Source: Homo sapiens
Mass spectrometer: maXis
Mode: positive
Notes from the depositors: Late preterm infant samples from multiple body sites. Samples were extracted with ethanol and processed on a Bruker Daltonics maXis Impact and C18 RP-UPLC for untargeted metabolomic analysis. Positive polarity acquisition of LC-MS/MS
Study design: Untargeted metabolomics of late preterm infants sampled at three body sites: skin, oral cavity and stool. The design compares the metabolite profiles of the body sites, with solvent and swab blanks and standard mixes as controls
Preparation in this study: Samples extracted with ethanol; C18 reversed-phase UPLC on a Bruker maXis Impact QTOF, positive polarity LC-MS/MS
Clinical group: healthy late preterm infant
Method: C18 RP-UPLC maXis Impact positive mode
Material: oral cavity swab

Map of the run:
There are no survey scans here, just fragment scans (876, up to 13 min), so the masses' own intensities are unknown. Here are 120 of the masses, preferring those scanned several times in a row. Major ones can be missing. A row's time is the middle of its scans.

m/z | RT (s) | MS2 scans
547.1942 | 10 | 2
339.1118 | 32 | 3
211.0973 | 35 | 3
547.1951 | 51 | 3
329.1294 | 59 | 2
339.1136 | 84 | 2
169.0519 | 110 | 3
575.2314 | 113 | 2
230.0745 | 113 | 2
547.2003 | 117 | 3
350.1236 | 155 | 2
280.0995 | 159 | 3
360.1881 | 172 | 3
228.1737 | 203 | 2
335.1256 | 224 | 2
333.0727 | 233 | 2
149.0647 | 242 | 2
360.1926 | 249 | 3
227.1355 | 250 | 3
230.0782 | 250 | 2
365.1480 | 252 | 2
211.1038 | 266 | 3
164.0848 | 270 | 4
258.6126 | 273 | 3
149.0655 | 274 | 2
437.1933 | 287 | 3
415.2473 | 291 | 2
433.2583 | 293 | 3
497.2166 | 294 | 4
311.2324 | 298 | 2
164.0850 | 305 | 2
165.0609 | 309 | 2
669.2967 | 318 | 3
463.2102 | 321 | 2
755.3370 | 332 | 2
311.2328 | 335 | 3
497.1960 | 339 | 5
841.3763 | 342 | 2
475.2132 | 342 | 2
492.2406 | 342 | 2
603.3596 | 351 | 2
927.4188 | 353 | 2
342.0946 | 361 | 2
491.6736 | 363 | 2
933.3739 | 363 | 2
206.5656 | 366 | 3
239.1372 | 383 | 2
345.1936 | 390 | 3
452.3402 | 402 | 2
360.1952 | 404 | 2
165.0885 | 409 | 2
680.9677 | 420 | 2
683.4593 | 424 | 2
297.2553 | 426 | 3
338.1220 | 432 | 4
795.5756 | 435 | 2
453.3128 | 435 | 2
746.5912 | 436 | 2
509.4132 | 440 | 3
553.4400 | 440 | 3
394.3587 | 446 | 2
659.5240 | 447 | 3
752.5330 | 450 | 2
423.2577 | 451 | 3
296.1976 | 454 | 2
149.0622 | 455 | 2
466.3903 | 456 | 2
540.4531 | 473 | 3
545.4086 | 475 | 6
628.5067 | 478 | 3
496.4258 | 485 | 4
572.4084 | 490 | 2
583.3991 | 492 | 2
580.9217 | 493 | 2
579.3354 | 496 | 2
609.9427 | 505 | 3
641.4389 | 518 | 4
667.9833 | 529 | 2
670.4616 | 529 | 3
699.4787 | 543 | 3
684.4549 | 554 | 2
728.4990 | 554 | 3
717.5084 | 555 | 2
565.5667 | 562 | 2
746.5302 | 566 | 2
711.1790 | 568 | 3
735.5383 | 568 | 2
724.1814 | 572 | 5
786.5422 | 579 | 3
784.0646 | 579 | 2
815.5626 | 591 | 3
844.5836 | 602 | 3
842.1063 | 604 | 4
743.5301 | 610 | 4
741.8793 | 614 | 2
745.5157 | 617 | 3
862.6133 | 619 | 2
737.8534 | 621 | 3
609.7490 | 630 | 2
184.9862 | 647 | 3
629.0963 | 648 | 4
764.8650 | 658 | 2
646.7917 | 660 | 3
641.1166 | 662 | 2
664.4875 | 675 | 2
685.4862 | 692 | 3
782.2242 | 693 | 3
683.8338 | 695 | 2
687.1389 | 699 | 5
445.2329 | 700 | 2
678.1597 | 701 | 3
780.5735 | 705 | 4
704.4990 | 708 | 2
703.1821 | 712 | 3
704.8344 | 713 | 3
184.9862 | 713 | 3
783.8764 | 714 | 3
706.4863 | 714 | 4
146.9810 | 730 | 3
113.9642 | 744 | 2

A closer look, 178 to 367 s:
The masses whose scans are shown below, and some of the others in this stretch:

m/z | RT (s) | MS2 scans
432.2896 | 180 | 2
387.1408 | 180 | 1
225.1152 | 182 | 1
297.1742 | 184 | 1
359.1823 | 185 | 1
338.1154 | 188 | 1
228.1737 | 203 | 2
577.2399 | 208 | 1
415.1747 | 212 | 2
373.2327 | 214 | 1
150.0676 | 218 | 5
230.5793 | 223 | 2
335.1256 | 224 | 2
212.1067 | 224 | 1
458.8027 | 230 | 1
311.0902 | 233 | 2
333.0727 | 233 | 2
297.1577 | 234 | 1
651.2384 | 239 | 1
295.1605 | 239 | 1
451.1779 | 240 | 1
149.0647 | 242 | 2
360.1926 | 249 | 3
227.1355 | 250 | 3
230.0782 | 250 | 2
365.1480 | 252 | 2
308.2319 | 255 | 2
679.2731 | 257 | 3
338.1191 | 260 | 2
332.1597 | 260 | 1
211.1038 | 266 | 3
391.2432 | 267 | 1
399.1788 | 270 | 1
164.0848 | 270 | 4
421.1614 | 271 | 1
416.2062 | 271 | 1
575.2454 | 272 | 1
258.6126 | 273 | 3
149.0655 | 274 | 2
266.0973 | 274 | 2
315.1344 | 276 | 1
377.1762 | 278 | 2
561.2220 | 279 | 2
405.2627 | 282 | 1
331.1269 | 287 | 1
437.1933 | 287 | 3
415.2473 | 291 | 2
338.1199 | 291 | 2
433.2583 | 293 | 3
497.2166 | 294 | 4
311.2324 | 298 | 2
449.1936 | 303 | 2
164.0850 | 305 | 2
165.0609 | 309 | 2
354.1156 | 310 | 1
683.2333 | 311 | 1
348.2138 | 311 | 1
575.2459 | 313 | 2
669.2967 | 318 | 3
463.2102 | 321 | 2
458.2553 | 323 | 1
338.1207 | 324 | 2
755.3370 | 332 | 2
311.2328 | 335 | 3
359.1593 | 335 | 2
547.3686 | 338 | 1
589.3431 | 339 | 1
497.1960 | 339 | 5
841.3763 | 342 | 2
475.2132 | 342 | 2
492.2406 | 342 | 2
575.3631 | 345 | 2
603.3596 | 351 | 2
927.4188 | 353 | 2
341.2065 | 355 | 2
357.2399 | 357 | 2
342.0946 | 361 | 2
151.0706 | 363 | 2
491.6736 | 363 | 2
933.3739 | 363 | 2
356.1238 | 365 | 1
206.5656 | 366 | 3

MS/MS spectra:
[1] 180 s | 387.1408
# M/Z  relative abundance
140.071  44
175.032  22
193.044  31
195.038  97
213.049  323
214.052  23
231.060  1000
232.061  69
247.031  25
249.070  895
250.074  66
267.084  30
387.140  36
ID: Reads as metal adduct ion.

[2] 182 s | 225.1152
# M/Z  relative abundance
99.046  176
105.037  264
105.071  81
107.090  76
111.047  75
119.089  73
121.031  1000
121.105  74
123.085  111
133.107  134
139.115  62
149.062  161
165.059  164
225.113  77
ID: Fragments with one fitting formula: 99.046 C5H7O2+. Candidate ion formulas, none certain: C9H21O4S+ 0.23. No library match.

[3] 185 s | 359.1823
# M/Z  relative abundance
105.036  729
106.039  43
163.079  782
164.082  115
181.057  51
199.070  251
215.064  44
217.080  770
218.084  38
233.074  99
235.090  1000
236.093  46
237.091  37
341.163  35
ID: Formula: undetermined. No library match.

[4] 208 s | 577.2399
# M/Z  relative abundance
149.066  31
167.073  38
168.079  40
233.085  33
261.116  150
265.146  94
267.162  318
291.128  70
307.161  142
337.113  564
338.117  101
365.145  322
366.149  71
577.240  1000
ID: Candidate ion formulas, none certain: C27H37N4O8S+ 0.18; C28H38ClN4O7+ 0.10. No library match.

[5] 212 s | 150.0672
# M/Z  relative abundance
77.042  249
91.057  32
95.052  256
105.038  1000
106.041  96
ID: C7H8N3O+; most likely C7H7N3O as [M+H]+. No structure assigned. Some main peaks are unassigned, so the spectrum may be mixed.

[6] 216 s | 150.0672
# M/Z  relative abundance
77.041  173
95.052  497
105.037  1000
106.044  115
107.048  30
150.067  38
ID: C7H8N3O+; most likely C7H7N3O as [M+H]+. No structure assigned. Some main peaks are unassigned, so the spectrum may be mixed.

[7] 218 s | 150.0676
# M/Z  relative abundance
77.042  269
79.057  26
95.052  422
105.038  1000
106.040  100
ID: C7H8N3O+; most likely C7H7N3O as [M+H]+. No structure assigned. Some main peaks are unassigned, so the spectrum may be mixed.

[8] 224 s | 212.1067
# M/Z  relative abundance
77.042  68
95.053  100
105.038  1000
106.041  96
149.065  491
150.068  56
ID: Candidate ion formulas, none certain: C6H18N3O3S+ 0.55. The first would be C6H17N3O3S as [M+H]+. Assuming C6H18N3O3S+: fragments: 105.038 C4H9OS+, 77.042 C3H9S+. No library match.

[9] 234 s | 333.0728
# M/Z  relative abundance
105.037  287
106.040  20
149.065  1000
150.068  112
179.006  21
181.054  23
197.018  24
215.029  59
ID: Candidate ion formulas, none certain: C16H17N2O2S2+ 0.25. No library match.

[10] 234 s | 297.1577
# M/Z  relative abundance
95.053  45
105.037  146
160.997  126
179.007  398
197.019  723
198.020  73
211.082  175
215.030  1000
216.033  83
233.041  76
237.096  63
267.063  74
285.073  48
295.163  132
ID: Ion formula probably C18H21N2O2+. This scan alone may not settle the call. Some main peaks are unassigned, so the spectrum may be mixed.

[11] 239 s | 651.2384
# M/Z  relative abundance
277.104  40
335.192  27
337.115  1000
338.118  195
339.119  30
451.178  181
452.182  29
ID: Ion formula probably C34H36N4NaO8+.

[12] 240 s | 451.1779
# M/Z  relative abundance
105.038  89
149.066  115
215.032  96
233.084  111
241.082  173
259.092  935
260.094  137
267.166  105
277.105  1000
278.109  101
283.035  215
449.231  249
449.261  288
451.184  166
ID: C21H32NaO7S+; most likely C21H32O7S as [M+Na]+. No structure assigned. This ion alone may not settle the call.
Assigned peaks: 105.038 C4H9OS+; 241.082 C13H14NaO3+; 259.092 C13H16NaO4+; 267.166 C12H27O4S+

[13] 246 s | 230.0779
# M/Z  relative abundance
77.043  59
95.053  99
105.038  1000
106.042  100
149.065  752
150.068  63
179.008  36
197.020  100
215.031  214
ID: Candidate ion formulas, none certain: C11H11F3NO+ 0.09. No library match.

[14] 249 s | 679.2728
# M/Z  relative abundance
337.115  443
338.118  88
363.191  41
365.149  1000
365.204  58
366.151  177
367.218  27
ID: Candidate ion formulas, none certain: C30H48O15P+ 0.12. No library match.

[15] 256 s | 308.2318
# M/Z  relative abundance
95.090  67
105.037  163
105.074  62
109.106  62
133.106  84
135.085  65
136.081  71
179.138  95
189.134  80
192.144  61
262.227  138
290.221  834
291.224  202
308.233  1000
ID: Precursor loses H2O to 290.221, CH2O2 to 262.227. Candidate ion formulas, none certain: C17H30N3O2+ 0.40. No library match.

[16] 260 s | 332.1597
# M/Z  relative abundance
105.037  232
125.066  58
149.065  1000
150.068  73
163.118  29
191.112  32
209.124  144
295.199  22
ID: Ion formula probably C16H27ClNO4+. This scan alone may not settle the call. Some main peaks are unassigned, so the spectrum may be mixed.

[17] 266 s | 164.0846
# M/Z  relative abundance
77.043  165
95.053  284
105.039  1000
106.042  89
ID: Candidate ion formulas, none certain: C5H14N3OS+ 0.28. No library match.

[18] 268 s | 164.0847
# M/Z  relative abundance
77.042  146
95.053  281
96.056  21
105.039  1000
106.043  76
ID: Candidate ion formulas, none certain: C5H14N3OS+ 0.40. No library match.

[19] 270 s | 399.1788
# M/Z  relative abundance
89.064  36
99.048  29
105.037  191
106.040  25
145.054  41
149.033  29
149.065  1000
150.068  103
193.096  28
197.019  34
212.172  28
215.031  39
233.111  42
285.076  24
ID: Ion formula probably C23H27O6+. This scan alone may not settle the call. Some main peaks are unassigned, so the spectrum may be mixed.

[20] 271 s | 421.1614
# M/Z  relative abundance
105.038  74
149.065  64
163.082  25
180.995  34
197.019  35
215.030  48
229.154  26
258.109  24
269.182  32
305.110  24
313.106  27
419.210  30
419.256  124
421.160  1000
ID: Ion formula probably C23H26NaO6+. This ion alone may not settle the call.

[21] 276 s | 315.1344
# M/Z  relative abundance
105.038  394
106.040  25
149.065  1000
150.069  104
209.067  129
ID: Ion formula probably C17H19N2O4+. This scan alone may not settle the call. Some main peaks are unassigned, so the spectrum may be mixed.

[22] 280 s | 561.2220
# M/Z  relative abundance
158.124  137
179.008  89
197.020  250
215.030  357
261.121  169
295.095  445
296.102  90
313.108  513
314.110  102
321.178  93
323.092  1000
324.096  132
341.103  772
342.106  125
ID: Candidate ion formulas, none certain: C31H33N2O8+ 0.11. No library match.

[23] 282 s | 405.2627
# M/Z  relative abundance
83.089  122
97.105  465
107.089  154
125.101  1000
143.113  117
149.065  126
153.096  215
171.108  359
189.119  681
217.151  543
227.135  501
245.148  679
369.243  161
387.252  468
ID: Ion formula probably C24H37O5+. This scan alone may not settle the call. Some main peaks are unassigned, so the spectrum may be mixed.

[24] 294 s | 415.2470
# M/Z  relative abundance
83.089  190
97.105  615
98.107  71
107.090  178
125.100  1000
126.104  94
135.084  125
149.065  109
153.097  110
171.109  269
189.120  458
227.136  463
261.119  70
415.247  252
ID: Ion formula probably C23H36NaO5+. This ion alone may not settle the call. Some main peaks are unassigned, so the spectrum may be mixed.

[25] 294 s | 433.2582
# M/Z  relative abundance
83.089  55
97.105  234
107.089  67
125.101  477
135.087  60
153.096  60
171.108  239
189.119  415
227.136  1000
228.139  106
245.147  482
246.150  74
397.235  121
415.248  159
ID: Precursor loses H2O to 415.248, 2 H2O to 397.235. Formula: undetermined. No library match.

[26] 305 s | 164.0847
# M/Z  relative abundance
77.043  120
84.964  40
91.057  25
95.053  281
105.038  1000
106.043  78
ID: Candidate ion formulas, none certain: C5H14N3OS+ 0.38. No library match.

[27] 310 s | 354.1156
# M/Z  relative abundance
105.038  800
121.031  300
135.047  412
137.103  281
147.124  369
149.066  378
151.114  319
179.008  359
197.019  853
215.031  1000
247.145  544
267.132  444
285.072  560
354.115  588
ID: Reads as metal adduct ion. This scan alone may not settle the call.

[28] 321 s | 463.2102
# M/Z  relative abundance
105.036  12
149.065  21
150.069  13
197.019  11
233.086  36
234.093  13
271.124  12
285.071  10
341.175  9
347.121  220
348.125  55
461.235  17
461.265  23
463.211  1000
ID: Formula: undetermined. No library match.

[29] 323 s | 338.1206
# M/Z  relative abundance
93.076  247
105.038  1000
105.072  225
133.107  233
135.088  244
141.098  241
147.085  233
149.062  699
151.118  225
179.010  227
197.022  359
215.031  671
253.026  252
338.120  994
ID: Tentatively Nc1cnn2ccc(N3CCCC3c3cc(F)ccc3F)nc12 (C16H15F2N5, [M+Na]+). This scan alone may not settle the call.
Structure candidates for C16H15F2N5 [M+Na]+, most likely first: 0.50 Nc1cnn2ccc(N3CCCC3c3cc(F)ccc3F)nc12; 0.50 none of these
Assigned peaks: 135.088 C6H12N2Na+; 338.120 C16H15F2N5Na+ precursor

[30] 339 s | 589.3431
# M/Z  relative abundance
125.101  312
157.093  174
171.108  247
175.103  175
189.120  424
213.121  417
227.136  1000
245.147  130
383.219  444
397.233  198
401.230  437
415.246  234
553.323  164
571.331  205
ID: Precursor loses H2O to 571.331, 2 H2O to 553.323. Formula: undetermined. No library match.

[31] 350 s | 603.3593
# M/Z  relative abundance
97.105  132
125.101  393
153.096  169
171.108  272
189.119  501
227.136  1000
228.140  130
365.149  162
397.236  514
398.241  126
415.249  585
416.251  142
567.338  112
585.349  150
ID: Precursor loses H2O to 585.349, 2 H2O to 567.338. Formula: undetermined. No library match.

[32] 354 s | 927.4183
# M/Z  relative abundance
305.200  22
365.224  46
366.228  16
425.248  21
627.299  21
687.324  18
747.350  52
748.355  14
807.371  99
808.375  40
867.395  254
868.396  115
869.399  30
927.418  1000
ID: Precursor loses C2H4O2 to 867.395, C6H12O6 to 747.350. Formula: undetermined. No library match.

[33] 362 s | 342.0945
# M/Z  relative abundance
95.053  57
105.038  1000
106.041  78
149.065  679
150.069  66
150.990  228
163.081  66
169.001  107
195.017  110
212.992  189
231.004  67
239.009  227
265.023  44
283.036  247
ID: Candidate ion formulas, none certain: C14H20N3O3S2+ 0.13. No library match.

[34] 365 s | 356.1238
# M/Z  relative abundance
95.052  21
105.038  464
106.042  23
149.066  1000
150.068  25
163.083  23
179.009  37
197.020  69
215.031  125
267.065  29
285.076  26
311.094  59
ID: Candidate ion formulas, none certain: C16H20F2N3O2S+ 0.32. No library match.

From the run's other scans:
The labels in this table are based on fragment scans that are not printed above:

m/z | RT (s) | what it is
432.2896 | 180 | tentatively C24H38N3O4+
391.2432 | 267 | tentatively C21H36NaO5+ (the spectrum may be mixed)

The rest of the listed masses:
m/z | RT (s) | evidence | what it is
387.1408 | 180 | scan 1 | probably a metal adduct ion
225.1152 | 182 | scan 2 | no label
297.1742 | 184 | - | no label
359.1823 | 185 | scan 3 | no label
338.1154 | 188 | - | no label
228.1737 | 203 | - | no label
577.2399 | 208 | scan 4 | no label
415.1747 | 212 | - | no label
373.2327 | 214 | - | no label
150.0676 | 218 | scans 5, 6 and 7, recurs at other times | probably C7H7N3O [M+H]+ (the spectrum may be mixed) (perhaps background, or a peak's tail)
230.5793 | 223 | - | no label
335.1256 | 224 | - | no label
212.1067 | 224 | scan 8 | no label
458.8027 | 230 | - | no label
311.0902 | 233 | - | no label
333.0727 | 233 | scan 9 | no label
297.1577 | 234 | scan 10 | tentatively C18H21N2O2+ (the spectrum may be mixed)
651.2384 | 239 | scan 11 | tentatively C34H36N4NaO8+
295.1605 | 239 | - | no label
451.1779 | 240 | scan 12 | probably C21H32O7S [M+Na]+
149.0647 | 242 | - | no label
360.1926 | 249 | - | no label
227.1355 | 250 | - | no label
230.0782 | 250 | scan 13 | no label
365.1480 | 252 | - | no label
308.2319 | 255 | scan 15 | no label
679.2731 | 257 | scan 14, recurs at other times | no label (perhaps background, or a peak's tail)
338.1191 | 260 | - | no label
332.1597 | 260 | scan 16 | tentatively C16H27ClNO4+ (the spectrum may be mixed)
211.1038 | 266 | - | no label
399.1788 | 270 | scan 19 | tentatively C23H27O6+ (the spectrum may be mixed)
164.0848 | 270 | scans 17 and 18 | no label
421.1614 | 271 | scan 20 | tentatively C23H26NaO6+
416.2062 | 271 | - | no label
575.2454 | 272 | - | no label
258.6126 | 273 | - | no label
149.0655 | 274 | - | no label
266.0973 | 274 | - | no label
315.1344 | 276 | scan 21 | tentatively C17H19N2O4+ (the spectrum may be mixed)
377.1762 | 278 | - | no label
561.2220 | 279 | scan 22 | no label
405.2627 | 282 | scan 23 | tentatively C24H37O5+ (the spectrum may be mixed)
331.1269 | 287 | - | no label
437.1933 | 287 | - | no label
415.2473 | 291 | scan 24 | tentatively C23H36NaO5+ (the spectrum may be mixed)
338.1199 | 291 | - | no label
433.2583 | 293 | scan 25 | no label
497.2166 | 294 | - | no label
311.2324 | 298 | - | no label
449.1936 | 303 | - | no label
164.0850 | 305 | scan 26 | no label
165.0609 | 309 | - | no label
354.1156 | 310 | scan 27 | probably a metal adduct ion
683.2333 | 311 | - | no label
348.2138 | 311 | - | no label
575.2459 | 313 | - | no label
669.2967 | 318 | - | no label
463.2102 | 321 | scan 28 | no label
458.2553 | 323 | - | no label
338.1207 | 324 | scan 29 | tentatively Nc1cnn2ccc(N3CCCC3c3cc(F)ccc3F)nc12, C16H15F2N5 [M+Na]+
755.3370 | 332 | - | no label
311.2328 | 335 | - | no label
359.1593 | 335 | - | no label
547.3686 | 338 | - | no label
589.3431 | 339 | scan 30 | no label
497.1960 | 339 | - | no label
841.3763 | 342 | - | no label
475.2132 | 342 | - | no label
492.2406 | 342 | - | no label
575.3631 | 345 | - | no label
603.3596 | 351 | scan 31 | no label
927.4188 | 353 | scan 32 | no label
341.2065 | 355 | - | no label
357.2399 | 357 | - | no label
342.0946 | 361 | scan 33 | no label
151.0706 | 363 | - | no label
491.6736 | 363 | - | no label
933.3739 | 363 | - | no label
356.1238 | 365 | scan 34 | no label
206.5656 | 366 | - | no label